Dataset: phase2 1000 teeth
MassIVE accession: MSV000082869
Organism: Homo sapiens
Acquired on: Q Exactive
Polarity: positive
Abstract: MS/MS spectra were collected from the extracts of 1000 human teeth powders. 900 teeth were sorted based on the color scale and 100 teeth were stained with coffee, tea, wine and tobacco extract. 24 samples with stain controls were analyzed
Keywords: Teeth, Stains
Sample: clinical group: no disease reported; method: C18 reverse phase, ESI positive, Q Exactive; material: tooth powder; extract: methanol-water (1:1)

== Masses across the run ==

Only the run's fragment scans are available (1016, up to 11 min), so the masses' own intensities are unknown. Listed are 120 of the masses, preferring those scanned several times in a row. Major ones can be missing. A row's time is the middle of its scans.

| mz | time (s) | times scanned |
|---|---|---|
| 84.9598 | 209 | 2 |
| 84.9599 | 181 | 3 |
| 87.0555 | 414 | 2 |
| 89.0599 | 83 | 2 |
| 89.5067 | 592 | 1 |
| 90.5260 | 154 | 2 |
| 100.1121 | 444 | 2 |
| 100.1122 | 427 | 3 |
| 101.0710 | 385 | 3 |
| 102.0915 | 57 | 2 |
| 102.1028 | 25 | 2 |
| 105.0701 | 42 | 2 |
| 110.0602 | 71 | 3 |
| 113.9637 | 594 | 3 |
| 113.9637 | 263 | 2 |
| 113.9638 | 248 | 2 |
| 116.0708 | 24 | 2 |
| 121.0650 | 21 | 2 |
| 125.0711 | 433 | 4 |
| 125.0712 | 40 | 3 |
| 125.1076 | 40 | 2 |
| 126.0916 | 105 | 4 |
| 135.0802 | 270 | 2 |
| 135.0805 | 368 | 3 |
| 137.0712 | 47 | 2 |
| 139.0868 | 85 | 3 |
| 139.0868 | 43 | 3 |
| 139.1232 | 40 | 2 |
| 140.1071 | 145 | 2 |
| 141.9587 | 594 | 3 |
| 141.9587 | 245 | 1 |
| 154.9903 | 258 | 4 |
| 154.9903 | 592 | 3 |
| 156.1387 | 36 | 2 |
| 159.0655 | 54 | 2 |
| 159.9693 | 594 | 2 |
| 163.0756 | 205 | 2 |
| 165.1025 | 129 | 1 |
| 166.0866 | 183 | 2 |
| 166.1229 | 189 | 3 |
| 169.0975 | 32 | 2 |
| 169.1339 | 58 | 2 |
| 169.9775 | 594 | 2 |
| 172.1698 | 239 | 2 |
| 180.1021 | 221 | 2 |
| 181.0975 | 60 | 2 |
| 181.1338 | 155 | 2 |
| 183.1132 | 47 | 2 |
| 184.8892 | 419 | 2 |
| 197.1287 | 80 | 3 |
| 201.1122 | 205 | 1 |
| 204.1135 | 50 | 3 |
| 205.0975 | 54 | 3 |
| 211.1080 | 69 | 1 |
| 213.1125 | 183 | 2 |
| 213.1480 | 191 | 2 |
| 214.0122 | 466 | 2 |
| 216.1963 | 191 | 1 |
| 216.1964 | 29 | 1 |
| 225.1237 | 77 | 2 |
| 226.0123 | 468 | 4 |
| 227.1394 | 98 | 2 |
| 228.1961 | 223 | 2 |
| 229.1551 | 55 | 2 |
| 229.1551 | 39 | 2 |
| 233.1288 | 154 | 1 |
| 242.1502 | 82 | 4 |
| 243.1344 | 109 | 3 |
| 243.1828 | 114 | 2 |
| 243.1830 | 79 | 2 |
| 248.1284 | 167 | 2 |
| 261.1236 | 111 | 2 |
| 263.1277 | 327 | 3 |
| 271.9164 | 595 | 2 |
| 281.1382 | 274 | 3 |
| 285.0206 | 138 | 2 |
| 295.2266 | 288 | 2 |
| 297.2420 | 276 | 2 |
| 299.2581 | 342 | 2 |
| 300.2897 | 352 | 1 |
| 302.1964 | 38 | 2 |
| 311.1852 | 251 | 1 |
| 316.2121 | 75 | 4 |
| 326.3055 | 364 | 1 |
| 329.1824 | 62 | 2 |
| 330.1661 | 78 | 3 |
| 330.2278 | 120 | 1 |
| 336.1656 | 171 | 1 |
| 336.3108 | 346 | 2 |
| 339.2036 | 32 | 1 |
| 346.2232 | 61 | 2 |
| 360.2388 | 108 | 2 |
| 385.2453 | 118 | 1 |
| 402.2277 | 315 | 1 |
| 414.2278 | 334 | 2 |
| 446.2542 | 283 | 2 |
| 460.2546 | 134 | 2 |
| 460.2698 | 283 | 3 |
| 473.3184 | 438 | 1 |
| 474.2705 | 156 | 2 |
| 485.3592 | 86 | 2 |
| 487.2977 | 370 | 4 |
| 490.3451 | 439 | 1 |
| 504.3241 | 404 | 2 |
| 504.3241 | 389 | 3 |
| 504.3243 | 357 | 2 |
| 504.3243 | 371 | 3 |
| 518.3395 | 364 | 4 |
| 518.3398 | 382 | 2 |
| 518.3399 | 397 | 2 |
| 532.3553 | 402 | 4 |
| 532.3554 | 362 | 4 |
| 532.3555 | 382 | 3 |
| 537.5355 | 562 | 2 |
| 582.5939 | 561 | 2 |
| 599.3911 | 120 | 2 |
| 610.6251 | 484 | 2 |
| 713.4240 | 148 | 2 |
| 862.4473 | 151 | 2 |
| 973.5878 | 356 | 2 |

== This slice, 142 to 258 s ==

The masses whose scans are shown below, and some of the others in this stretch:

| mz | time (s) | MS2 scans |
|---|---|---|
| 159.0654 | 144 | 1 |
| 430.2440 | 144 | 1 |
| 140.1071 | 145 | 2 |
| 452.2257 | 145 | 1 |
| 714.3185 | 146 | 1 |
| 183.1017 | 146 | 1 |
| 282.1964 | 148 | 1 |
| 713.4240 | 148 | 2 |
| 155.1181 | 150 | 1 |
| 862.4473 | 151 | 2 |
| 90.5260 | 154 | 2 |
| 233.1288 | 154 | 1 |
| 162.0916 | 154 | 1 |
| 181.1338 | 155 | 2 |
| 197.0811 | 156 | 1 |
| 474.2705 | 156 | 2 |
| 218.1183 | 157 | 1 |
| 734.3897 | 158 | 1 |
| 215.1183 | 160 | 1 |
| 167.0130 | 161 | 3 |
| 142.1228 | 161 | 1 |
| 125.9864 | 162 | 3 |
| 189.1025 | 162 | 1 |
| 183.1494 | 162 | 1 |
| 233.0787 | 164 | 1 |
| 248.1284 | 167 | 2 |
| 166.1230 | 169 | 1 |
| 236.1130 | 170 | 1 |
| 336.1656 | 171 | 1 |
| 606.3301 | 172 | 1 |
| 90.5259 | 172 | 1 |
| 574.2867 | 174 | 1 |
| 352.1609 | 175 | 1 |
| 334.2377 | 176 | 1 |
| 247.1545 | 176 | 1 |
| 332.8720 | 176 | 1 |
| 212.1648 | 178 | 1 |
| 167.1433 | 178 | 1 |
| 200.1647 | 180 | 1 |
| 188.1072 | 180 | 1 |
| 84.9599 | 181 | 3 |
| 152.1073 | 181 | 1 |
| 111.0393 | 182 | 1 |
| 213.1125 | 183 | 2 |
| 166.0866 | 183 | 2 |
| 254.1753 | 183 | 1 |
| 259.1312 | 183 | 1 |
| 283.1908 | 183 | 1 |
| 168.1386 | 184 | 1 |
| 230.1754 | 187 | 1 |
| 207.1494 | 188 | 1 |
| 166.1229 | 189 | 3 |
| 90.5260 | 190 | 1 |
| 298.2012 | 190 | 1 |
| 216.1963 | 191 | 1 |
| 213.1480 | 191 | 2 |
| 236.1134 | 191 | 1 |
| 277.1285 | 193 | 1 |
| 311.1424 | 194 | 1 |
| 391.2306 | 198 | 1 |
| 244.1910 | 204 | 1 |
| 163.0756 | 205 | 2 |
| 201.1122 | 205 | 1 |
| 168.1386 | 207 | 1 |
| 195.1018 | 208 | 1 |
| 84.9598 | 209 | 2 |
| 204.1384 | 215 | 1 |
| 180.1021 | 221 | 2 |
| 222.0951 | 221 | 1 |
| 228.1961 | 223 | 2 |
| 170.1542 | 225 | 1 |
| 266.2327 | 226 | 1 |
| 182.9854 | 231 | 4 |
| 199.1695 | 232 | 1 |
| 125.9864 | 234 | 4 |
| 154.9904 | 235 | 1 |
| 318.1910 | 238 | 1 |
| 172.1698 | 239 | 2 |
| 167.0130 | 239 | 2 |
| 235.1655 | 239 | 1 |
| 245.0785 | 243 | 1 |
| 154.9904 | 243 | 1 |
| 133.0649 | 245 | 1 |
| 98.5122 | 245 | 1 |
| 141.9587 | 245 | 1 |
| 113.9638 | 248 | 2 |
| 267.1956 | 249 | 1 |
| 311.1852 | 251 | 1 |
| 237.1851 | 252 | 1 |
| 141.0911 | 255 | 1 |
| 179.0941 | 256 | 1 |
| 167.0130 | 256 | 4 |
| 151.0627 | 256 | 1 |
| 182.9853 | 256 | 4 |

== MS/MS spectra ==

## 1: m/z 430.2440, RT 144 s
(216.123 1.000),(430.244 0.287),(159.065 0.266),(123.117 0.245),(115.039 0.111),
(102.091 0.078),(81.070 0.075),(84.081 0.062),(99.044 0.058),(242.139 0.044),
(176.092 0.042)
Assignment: Likely COC(=O)CCC(=O)OCCN1C(C)(C)CC(OC(=O)CCC(=O)OC)CC1(C)C (C21H35NO8, [M+H]+). (p = 0.78). Likely class: Carboxylic acids and derivatives.
Fragment ions: 81.070 C6H9+; 84.081 C5H10N+ tetrahydropyridinium (piperidine type); 99.044 C5H7O2+; 102.091 C5H12NO+; 115.039 C5H7O3+; 123.117 C9H15+; 159.065 C7H11O4+; 176.092 C7H14NO4+; 216.123 C10H18NO4+; 242.139 C12H20NO4+; 430.244 C21H36NO8+ precursor
Structure candidates for C21H35NO8 [M+H]+, most likely first: 0.78 COC(=O)CCC(=O)OCCN1C(C)(C)CC(OC(=O)CCC(=O)OC)CC1(C)C; 0.22 not listed

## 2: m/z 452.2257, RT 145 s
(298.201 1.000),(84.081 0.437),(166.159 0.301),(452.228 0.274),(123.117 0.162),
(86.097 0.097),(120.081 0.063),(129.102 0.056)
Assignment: Elutes with scan 1, and together they fit one molecule, C21H35NO8, as [M+H]+ there and [M+Na]+ here. [M+Na]+ of C21H35NO8; best candidate, uncertain: COC(=O)CCC(=O)OCCN1C(C)(C)CC(OC(=O)CCC(=O)OC)CC1(C)C. (p = 0.51).
Fragment ions: 84.081 C5H10N+; 86.097 C5H12N+; 120.081 C8H10N+; 123.117 C9H15+; 166.159 C11H20N+; 298.201 C16H28NO4+; 452.228 C21H35NNaO8+ precursor
Structure candidates for C21H35NO8 [M+Na]+, most likely first: 0.51 COC(=O)CCC(=O)OCCN1C(C)(C)CC(OC(=O)CCC(=O)OC)CC1(C)C; 0.49 not listed

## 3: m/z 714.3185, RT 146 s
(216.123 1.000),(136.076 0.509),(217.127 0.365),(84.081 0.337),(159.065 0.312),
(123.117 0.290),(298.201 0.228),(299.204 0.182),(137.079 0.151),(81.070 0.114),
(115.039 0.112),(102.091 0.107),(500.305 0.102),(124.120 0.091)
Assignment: C34H45N6O11+; most likely C34H44N6O11 as [M+H]+. No structure assigned. What was isolated is the M+1 isotope of that ion. (p = 0.84)

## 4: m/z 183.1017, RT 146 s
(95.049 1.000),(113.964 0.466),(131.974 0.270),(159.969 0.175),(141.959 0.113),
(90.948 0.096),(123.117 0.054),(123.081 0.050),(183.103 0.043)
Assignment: Best ion formula, uncertain: C10H15O3+. Possibly formed in the source.

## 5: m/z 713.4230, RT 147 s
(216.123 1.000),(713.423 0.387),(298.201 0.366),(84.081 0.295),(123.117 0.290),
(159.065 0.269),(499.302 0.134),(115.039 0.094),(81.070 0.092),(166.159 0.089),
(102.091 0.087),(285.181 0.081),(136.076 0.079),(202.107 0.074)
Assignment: Best ion formula, uncertain: C36H61N2O12+. (p = 0.67).
Fragment ions: 81.070 C6H9+; 84.081 C5H10N+; 102.091 C5H12NO+; 115.039 C5H7O3+; 123.117 C9H15+; 136.076 C8H10NO+; 159.065 C7H11O4+; 166.159 C11H20N+; 202.107 C9H16NO4+; 216.123 C10H18NO4+; 285.181 C14H25N2O4+; 298.201 C16H28NO4+; 499.302 C25H43N2O8+; 713.423 C36H61N2O12+ precursor

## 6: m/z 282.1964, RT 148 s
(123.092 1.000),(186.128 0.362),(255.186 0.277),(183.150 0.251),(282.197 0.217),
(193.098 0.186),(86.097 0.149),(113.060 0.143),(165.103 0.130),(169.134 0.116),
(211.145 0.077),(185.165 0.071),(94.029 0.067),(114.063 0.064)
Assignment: The ion is C18H24N3+. A better scan would help confirm this. (p = 0.94).
Fragment ions: 86.097 C5H12N+; 123.092 C7H11N2+; 186.128 C13H16N+; 255.186 C17H23N2+; 282.197 C18H24N3+ precursor

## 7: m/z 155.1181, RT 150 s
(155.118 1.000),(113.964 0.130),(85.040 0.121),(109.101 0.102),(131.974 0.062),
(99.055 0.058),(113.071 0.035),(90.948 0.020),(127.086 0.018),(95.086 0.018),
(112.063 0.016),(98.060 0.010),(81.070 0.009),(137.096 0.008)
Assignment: Best ion formula, uncertain: C8H15N2O+. Another ion of the same compound would help confirm this.

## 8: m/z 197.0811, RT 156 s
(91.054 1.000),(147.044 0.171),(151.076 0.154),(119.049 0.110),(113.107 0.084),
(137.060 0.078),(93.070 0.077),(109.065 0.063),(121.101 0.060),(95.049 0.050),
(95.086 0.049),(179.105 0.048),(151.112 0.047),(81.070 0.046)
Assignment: C10H13O4+; most likely C10H12O4 as [M+H]+. No structure assigned. (p = 0.78).
Fragment ions: 81.070 C6H9+; 91.054 C7H7+; 93.070 C7H9+; 95.049 C6H7O+; 95.086 C7H11+; 109.065 C7H9O+; 119.049 C8H7O+; 137.060 C8H9O2+; 147.044 C9H7O2+; 151.076 C9H11O2+

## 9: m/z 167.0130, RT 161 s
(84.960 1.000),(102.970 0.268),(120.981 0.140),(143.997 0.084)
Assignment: Likely inorganic or metal-containing ion. (p = 0.80)

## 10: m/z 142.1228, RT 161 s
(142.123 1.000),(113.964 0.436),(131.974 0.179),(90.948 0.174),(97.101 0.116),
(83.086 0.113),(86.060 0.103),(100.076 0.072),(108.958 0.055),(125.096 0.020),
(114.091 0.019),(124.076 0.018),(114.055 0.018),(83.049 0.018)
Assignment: Best ion formula, uncertain: C8H16NO+.

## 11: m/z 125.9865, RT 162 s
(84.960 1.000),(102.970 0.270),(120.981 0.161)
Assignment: Reads as calcium adduct ion (CaC3H4NO2+). (p = 0.65)

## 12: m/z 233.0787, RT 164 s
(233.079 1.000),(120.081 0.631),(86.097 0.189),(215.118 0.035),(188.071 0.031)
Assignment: Fragments with one fitting formula: 86.097 C5H12N+. Commonly read as 86.097 (leucine or isoleucine immonium), though other structures fit.

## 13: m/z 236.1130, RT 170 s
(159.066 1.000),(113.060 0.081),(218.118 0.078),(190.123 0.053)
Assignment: Likely triacetin, CC(=O)OCC(COC(C)=O)OC(C)=O (C9H14O6, [M+NH4]+). (p = 0.88).
Fragment ions: 113.060 C6H9O2+; 159.066 C7H11O4+
Structure candidates for C9H14O6 [M+NH4]+, most likely first: 0.88 triacetin, CC(=O)OCC(COC(C)=O)OC(C)=O; 0.12 not listed

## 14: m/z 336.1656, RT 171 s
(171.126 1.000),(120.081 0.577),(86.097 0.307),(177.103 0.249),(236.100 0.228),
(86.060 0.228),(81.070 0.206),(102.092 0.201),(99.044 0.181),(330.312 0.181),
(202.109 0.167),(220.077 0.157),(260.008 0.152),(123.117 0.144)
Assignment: The ion is C14H26NO8+. A better scan would help confirm this. (p = 0.98).
Fragment ions: 81.070 C6H9+; 99.044 C5H7O2+; 123.117 C9H15+

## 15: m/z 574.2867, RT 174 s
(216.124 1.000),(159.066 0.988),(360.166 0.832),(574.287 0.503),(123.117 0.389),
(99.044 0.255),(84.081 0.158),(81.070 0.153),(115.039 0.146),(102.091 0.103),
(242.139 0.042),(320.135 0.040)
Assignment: Best ion formula, uncertain: C27H44NO12+. (p = 0.78).
Fragment ions: 81.070 C6H9+; 84.081 C5H10N+; 99.044 C5H7O2+; 102.091 C5H12NO+; 115.039 C5H7O3+; 123.117 C9H15+; 159.066 C7H11O4+; 216.124 C10H18NO4+; 242.139 C12H20NO4+; 320.135 C13H22NO8+; 360.166 C16H26NO8+; 574.287 C27H44NO12+ precursor

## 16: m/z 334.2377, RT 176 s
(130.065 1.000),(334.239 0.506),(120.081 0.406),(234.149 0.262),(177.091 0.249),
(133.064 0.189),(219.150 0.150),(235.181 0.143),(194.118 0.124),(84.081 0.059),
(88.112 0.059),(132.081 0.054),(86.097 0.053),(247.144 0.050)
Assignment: Best ion formula, uncertain: C20H32NO3+. (p = 0.69).
Fragment ions: 84.081 C5H10N+; 86.097 C5H12N+; 88.112 C5H14N+; 120.081 C8H10N+; 130.065 C9H8N+; 132.081 C9H10N+; 133.064 C9H9O+; 177.091 C11H13O2+; 194.118 C11H16NO2+; 234.149 C14H20NO2+; 334.239 C20H32NO3+ precursor

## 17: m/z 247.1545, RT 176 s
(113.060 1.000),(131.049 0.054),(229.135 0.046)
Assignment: C12H23O5+; most likely C12H22O5 as [M+H]+. No structure assigned. (p = 0.76).
Fragment ions: 113.060 C6H9O2+; 131.049 C9H7O+
Structure candidates for C12H22O5 [M+H]+, most likely first: 0.10 2-[2-(2-ethoxyethoxy)ethoxy]ethyl 2-methylprop-2-enoate, C=C(C)C(=O)OCCOCCOCCOCC; 0.03 2-[2-(2-ethoxyethoxy)ethoxy]ethyl cyclopropanecarboxylate, CCOCCOCCOCCOC(=O)C1CC1; 0.87 not listed

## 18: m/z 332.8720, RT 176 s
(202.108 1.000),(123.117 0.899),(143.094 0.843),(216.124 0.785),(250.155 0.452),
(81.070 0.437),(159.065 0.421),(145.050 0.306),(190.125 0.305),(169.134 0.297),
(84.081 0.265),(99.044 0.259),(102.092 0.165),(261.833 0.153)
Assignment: Fragments with one fitting formula: 123.117 C9H15+, 102.092 C5H12NO+, 99.044 C5H7O2+, 84.081 C5H10N+, 81.070 C6H9+. Commonly read as 84.081 (lysine or pipecolate immonium), though other structures fit.

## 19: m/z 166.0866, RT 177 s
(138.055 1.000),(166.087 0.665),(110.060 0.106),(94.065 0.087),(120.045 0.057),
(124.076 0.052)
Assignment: [M+H]+ of C9H11NO2; best candidate, uncertain: benzocaine, CCOC(=O)c1ccc(N)cc1. (p = 0.67).
Fragment ions: 94.065 C6H8N+; 110.060 C6H8NO+; 120.045 C7H6NO+; 124.076 C7H10NO+; 138.055 C7H8NO2+; 166.087 C9H12NO2+ precursor
Structure candidates for C9H11NO2 [M+H]+, most likely first: 0.67 benzocaine, CCOC(=O)c1ccc(N)cc1; 0.10 Ethyl 3-aminobenzoate, CCOC(=O)c1cccc(N)c1; 0.23 not listed

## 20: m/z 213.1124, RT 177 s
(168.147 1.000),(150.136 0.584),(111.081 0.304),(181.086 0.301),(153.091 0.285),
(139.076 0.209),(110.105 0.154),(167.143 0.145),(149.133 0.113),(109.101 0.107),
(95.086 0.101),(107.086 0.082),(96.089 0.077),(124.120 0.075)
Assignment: The ion is C11H17O4+. A better scan would help confirm this.

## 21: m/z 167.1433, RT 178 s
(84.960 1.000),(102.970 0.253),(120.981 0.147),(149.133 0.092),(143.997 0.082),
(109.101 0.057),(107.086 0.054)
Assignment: The ion is C11H19O+. Some main peaks are unassigned, so the spectrum may be mixed.

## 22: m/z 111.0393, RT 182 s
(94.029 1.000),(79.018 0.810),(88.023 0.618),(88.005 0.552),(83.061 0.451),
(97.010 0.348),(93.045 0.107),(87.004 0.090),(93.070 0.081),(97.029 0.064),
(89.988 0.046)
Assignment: No confident match or formula.

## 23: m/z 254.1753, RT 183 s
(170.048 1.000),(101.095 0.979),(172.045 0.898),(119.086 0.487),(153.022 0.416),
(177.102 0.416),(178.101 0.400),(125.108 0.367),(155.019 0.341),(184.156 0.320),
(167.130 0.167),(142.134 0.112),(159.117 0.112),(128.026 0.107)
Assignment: The ion is C14H24NO3+. A better scan would help confirm this. Some main peaks are unassigned, so the spectrum may be mixed.

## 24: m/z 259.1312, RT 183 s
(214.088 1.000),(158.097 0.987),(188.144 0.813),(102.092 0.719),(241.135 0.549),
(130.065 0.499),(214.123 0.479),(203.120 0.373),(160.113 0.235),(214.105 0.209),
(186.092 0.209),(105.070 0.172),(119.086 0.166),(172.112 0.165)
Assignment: Fragments with one fitting formula: 119.086 C9H11+, 105.070 C8H9+, 102.092 C5H12NO+.

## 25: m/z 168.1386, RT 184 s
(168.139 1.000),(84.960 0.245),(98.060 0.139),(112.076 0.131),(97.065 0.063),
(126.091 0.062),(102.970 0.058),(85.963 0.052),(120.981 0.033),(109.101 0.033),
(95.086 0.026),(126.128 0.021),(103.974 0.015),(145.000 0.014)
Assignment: The ion is C10H18NO+. A better scan would help confirm this. (p = 0.96).
Fragment ions: 95.086 C7H11+; 97.065 C6H9O+; 98.060 C5H8NO+; 109.101 C8H13+; 112.076 C6H10NO+; 126.091 C7H12NO+; 126.128 C8H16N+; 168.139 C10H18NO+ precursor

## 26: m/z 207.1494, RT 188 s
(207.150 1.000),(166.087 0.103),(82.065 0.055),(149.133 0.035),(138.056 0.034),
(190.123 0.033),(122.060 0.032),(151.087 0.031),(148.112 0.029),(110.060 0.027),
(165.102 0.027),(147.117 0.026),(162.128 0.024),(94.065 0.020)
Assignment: Best ion formula, uncertain: C12H19N2O+. (p = 0.58).
Fragment ions: 82.065 C5H8N+; 94.065 C6H8N+; 110.060 C6H8NO+; 122.060 C7H8NO+; 147.117 C11H15+; 148.112 C10H14N+; 149.133 C11H17+; 151.087 C8H11N2O+; 162.128 C11H16N+; 165.102 C9H13N2O+; 190.123 C12H16NO+; 207.150 C12H19N2O+ precursor

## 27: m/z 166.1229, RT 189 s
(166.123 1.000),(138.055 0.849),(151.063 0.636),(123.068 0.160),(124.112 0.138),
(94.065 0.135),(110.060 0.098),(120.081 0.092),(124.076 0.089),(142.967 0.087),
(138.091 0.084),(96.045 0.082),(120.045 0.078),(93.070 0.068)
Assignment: The ion is C10H16NO+.

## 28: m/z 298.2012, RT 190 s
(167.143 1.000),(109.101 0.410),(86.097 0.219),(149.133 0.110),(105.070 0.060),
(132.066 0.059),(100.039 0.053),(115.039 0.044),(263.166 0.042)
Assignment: Best ion formula, uncertain: C16H28NO4+. (p = 0.85).
Fragment ions: 86.097 C5H12N+; 100.039 C4H6NO2+; 105.070 C8H9+; 109.101 C8H13+; 115.039 C5H7O3+; 132.066 C5H10NO3+; 149.133 C11H17+; 167.143 C11H19O+

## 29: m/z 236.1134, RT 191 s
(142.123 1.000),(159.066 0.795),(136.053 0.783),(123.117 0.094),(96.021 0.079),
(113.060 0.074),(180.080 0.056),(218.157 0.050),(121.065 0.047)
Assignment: The ion is C9H18NO6+. A better scan would help confirm this. (p = 0.95).
Fragment ions: 113.060 C6H9O2+; 121.065 C8H9O+; 136.053 C8H8O2+•; 159.066 C7H11O4+

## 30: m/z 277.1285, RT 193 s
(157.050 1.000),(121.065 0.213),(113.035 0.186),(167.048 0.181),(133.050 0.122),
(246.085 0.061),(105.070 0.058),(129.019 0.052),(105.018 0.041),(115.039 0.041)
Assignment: Likely Triethyl citrate, CCOC(=O)CC(O)(CC(=O)OCC)C(=O)OCC (C12H20O7, [M+H]+). (p = 0.80). Likely class: Carboxylic acids and derivatives.
Fragment ions: 105.018 C3H5O4+; 105.070 C8H9+; 121.065 C8H9O+; 129.019 C5H5O4+; 133.050 C5H9O4+; 157.050 C7H9O4+
Structure candidates for C12H20O7 [M+H]+, most likely first: 0.80 Triethyl citrate, CCOC(=O)CC(O)(CC(=O)OCC)C(=O)OCC; 0.04 diethyl 3-hydroxy-3-(2-methoxyacetyl)pentanedioate, CCOC(=O)CC(O)(CC(=O)OCC)C(=O)COC; 0.16 not listed

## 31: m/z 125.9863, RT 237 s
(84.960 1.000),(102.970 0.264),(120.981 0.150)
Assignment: Reads as calcium adduct ion (CaC3H4NO2+). (p = 0.65)

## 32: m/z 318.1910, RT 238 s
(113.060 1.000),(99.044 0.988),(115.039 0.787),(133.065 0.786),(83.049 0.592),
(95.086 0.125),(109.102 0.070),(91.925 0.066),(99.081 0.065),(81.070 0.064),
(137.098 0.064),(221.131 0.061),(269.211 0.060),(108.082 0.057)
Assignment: Best ion formula, uncertain: C15H28NO6+. A better scan would help confirm this. (p = 0.81).
Fragment ions: 81.070 C6H9+; 83.049 C5H7O+; 95.086 C7H11+; 99.044 C5H7O2+; 99.081 C6H11O+; 108.082 C7H10N+; 109.102 C8H13+; 113.060 C6H9O2+; 115.039 C5H7O3+; 133.065 C9H9O+

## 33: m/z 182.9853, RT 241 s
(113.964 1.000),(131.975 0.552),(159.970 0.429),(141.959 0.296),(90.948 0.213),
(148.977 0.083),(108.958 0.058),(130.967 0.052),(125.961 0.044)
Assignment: Reads as iron adduct ion (FeC5H7N2O2+). (p = 0.91)

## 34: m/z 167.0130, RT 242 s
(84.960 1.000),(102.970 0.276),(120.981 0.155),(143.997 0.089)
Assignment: Likely inorganic or metal-containing ion. (p = 0.80)

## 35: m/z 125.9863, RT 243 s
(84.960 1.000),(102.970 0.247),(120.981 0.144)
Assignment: Reads as calcium adduct ion (CaC3H4NO2+). (p = 0.65)

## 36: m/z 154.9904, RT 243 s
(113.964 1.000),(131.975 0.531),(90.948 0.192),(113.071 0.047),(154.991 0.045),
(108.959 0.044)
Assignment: Likely inorganic or metal-containing ion. (p = 0.80)

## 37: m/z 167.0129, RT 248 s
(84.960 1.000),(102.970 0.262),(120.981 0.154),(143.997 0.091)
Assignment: Likely inorganic or metal-containing ion. (p = 0.80)

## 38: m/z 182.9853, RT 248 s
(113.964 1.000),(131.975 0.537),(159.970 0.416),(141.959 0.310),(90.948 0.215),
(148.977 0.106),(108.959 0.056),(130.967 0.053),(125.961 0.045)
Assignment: Reads as iron adduct ion (FeC5H7N2O2+). (p = 0.91)

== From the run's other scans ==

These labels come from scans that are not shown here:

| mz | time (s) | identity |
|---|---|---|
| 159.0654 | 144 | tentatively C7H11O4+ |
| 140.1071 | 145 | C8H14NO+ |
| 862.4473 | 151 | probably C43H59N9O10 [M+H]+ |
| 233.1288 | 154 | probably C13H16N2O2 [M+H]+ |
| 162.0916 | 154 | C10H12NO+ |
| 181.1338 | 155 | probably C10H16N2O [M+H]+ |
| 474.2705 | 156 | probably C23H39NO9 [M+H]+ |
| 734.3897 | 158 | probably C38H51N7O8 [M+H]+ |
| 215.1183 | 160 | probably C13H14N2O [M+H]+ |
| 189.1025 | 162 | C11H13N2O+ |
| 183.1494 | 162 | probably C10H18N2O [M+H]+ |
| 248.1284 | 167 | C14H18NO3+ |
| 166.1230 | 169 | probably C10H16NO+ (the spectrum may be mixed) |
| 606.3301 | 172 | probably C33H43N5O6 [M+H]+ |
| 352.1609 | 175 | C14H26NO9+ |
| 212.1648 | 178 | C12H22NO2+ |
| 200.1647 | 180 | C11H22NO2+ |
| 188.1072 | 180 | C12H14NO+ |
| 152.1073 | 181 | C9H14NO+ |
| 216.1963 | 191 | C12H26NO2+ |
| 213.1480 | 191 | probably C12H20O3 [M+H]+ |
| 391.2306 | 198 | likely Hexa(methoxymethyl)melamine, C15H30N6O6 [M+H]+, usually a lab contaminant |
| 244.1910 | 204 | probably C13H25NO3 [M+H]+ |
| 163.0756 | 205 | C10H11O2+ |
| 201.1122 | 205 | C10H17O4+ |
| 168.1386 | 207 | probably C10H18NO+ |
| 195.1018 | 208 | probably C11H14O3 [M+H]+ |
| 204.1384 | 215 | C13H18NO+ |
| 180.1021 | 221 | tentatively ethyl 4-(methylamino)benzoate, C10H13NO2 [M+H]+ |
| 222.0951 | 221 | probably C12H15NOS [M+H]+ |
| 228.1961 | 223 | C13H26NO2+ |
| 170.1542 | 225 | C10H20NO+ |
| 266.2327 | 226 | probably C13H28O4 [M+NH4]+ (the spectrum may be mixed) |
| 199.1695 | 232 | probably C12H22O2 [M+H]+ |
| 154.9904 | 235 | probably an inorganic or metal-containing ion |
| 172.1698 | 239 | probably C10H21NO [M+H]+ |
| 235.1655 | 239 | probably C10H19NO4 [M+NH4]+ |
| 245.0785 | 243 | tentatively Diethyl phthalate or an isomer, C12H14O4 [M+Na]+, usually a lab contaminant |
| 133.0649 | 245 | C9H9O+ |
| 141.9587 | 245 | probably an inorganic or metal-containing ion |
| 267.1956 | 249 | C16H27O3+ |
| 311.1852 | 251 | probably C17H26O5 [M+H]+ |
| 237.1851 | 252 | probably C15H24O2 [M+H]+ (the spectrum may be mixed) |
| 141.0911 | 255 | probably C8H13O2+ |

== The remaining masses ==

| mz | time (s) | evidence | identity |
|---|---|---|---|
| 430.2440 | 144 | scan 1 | likely COC(=O)CCC(=O)OCCN1C(C)(C)CC(OC(=O)CCC(=O)OC)CC1(C)C, C21H35NO8 [M+H]+, usually a lab contaminant |
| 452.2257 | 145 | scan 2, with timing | probably [M+Na]+ of the molecule that gives 430.2440 (C21H35NO8), usually a lab contaminant |
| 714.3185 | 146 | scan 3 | perhaps an isotope peak of C34H45N6O11+ |
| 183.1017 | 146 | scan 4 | tentatively C10H15O3+ |
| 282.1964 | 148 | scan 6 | probably C18H24N3+ |
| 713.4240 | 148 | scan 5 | tentatively C36H61N2O12+ |
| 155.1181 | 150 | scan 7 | tentatively C8H15N2O+ |
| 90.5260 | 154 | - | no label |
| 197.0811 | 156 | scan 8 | probably C10H12O4 [M+H]+ |
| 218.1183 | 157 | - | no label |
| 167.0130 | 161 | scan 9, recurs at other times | probably an inorganic or metal-containing ion (perhaps background, or a peak's tail) |
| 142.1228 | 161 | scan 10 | tentatively C8H16NO+ |
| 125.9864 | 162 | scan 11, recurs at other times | probably a calcium adduct ion (perhaps background, or a peak's tail) |
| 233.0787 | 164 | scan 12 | no label |
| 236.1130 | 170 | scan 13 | likely triacetin, C9H14O6 [M+NH4]+ |
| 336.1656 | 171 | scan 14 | probably C14H26NO8+ |
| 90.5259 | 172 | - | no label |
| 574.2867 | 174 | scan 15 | tentatively C27H44NO12+ |
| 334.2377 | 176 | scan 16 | tentatively C20H32NO3+ |
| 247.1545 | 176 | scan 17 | probably C12H22O5 [M+H]+ |
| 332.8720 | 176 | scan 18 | no label |
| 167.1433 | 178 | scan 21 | probably C11H19O+ (the spectrum may be mixed) |
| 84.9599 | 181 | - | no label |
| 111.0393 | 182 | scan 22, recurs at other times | no label (perhaps background, or a peak's tail) |
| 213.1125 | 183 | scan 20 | probably C11H17O4+ |
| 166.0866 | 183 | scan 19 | tentatively benzocaine, C9H11NO2 [M+H]+ |
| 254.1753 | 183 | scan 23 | probably C14H24NO3+ (the spectrum may be mixed) |
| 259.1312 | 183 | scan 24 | no label |
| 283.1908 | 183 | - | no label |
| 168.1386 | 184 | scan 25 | probably C10H18NO+ |
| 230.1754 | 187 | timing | probably [M+NH4]+ of the molecule that gives 213.1480 (C12H20O3) |
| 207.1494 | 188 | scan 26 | tentatively C12H19N2O+ |
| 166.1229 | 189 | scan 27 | probably C10H16NO+ |
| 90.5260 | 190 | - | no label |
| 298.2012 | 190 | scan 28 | tentatively C16H28NO4+ |
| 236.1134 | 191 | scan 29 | probably C9H18NO6+ |
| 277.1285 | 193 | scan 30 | likely Triethyl citrate, C12H20O7 [M+H]+, usually a lab contaminant |
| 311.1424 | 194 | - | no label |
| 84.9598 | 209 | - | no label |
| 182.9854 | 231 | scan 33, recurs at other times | probably an iron adduct ion (perhaps background, or a peak's tail) |
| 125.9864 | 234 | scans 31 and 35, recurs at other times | probably a calcium adduct ion (perhaps background, or a peak's tail) |
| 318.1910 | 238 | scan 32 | tentatively C15H28NO6+ |
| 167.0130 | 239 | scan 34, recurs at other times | probably an inorganic or metal-containing ion (perhaps background, or a peak's tail) |
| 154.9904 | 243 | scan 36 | probably an inorganic or metal-containing ion |
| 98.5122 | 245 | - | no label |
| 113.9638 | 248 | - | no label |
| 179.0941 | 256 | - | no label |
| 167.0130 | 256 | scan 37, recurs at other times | probably an inorganic or metal-containing ion (perhaps background, or a peak's tail) |
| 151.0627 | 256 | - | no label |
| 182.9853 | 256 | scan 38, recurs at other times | probably an iron adduct ion (perhaps background, or a peak's tail) |

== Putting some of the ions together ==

- At 144 s, 2 masses probably come from one molecule, likely COC(=O)CCC(=O)OCCN1C(C)(C)CC(OC(=O)CCC(=O)OC)CC1(C)C (C21H35NO8), usually a lab contaminant: 430.2440 [M+H]+ and 452.2257 [M+Na]+.
- At 191 s, 2 masses probably come from one molecule, C12H20O3: 213.1480 [M+H]+ and 230.1754 [M+NH4]+.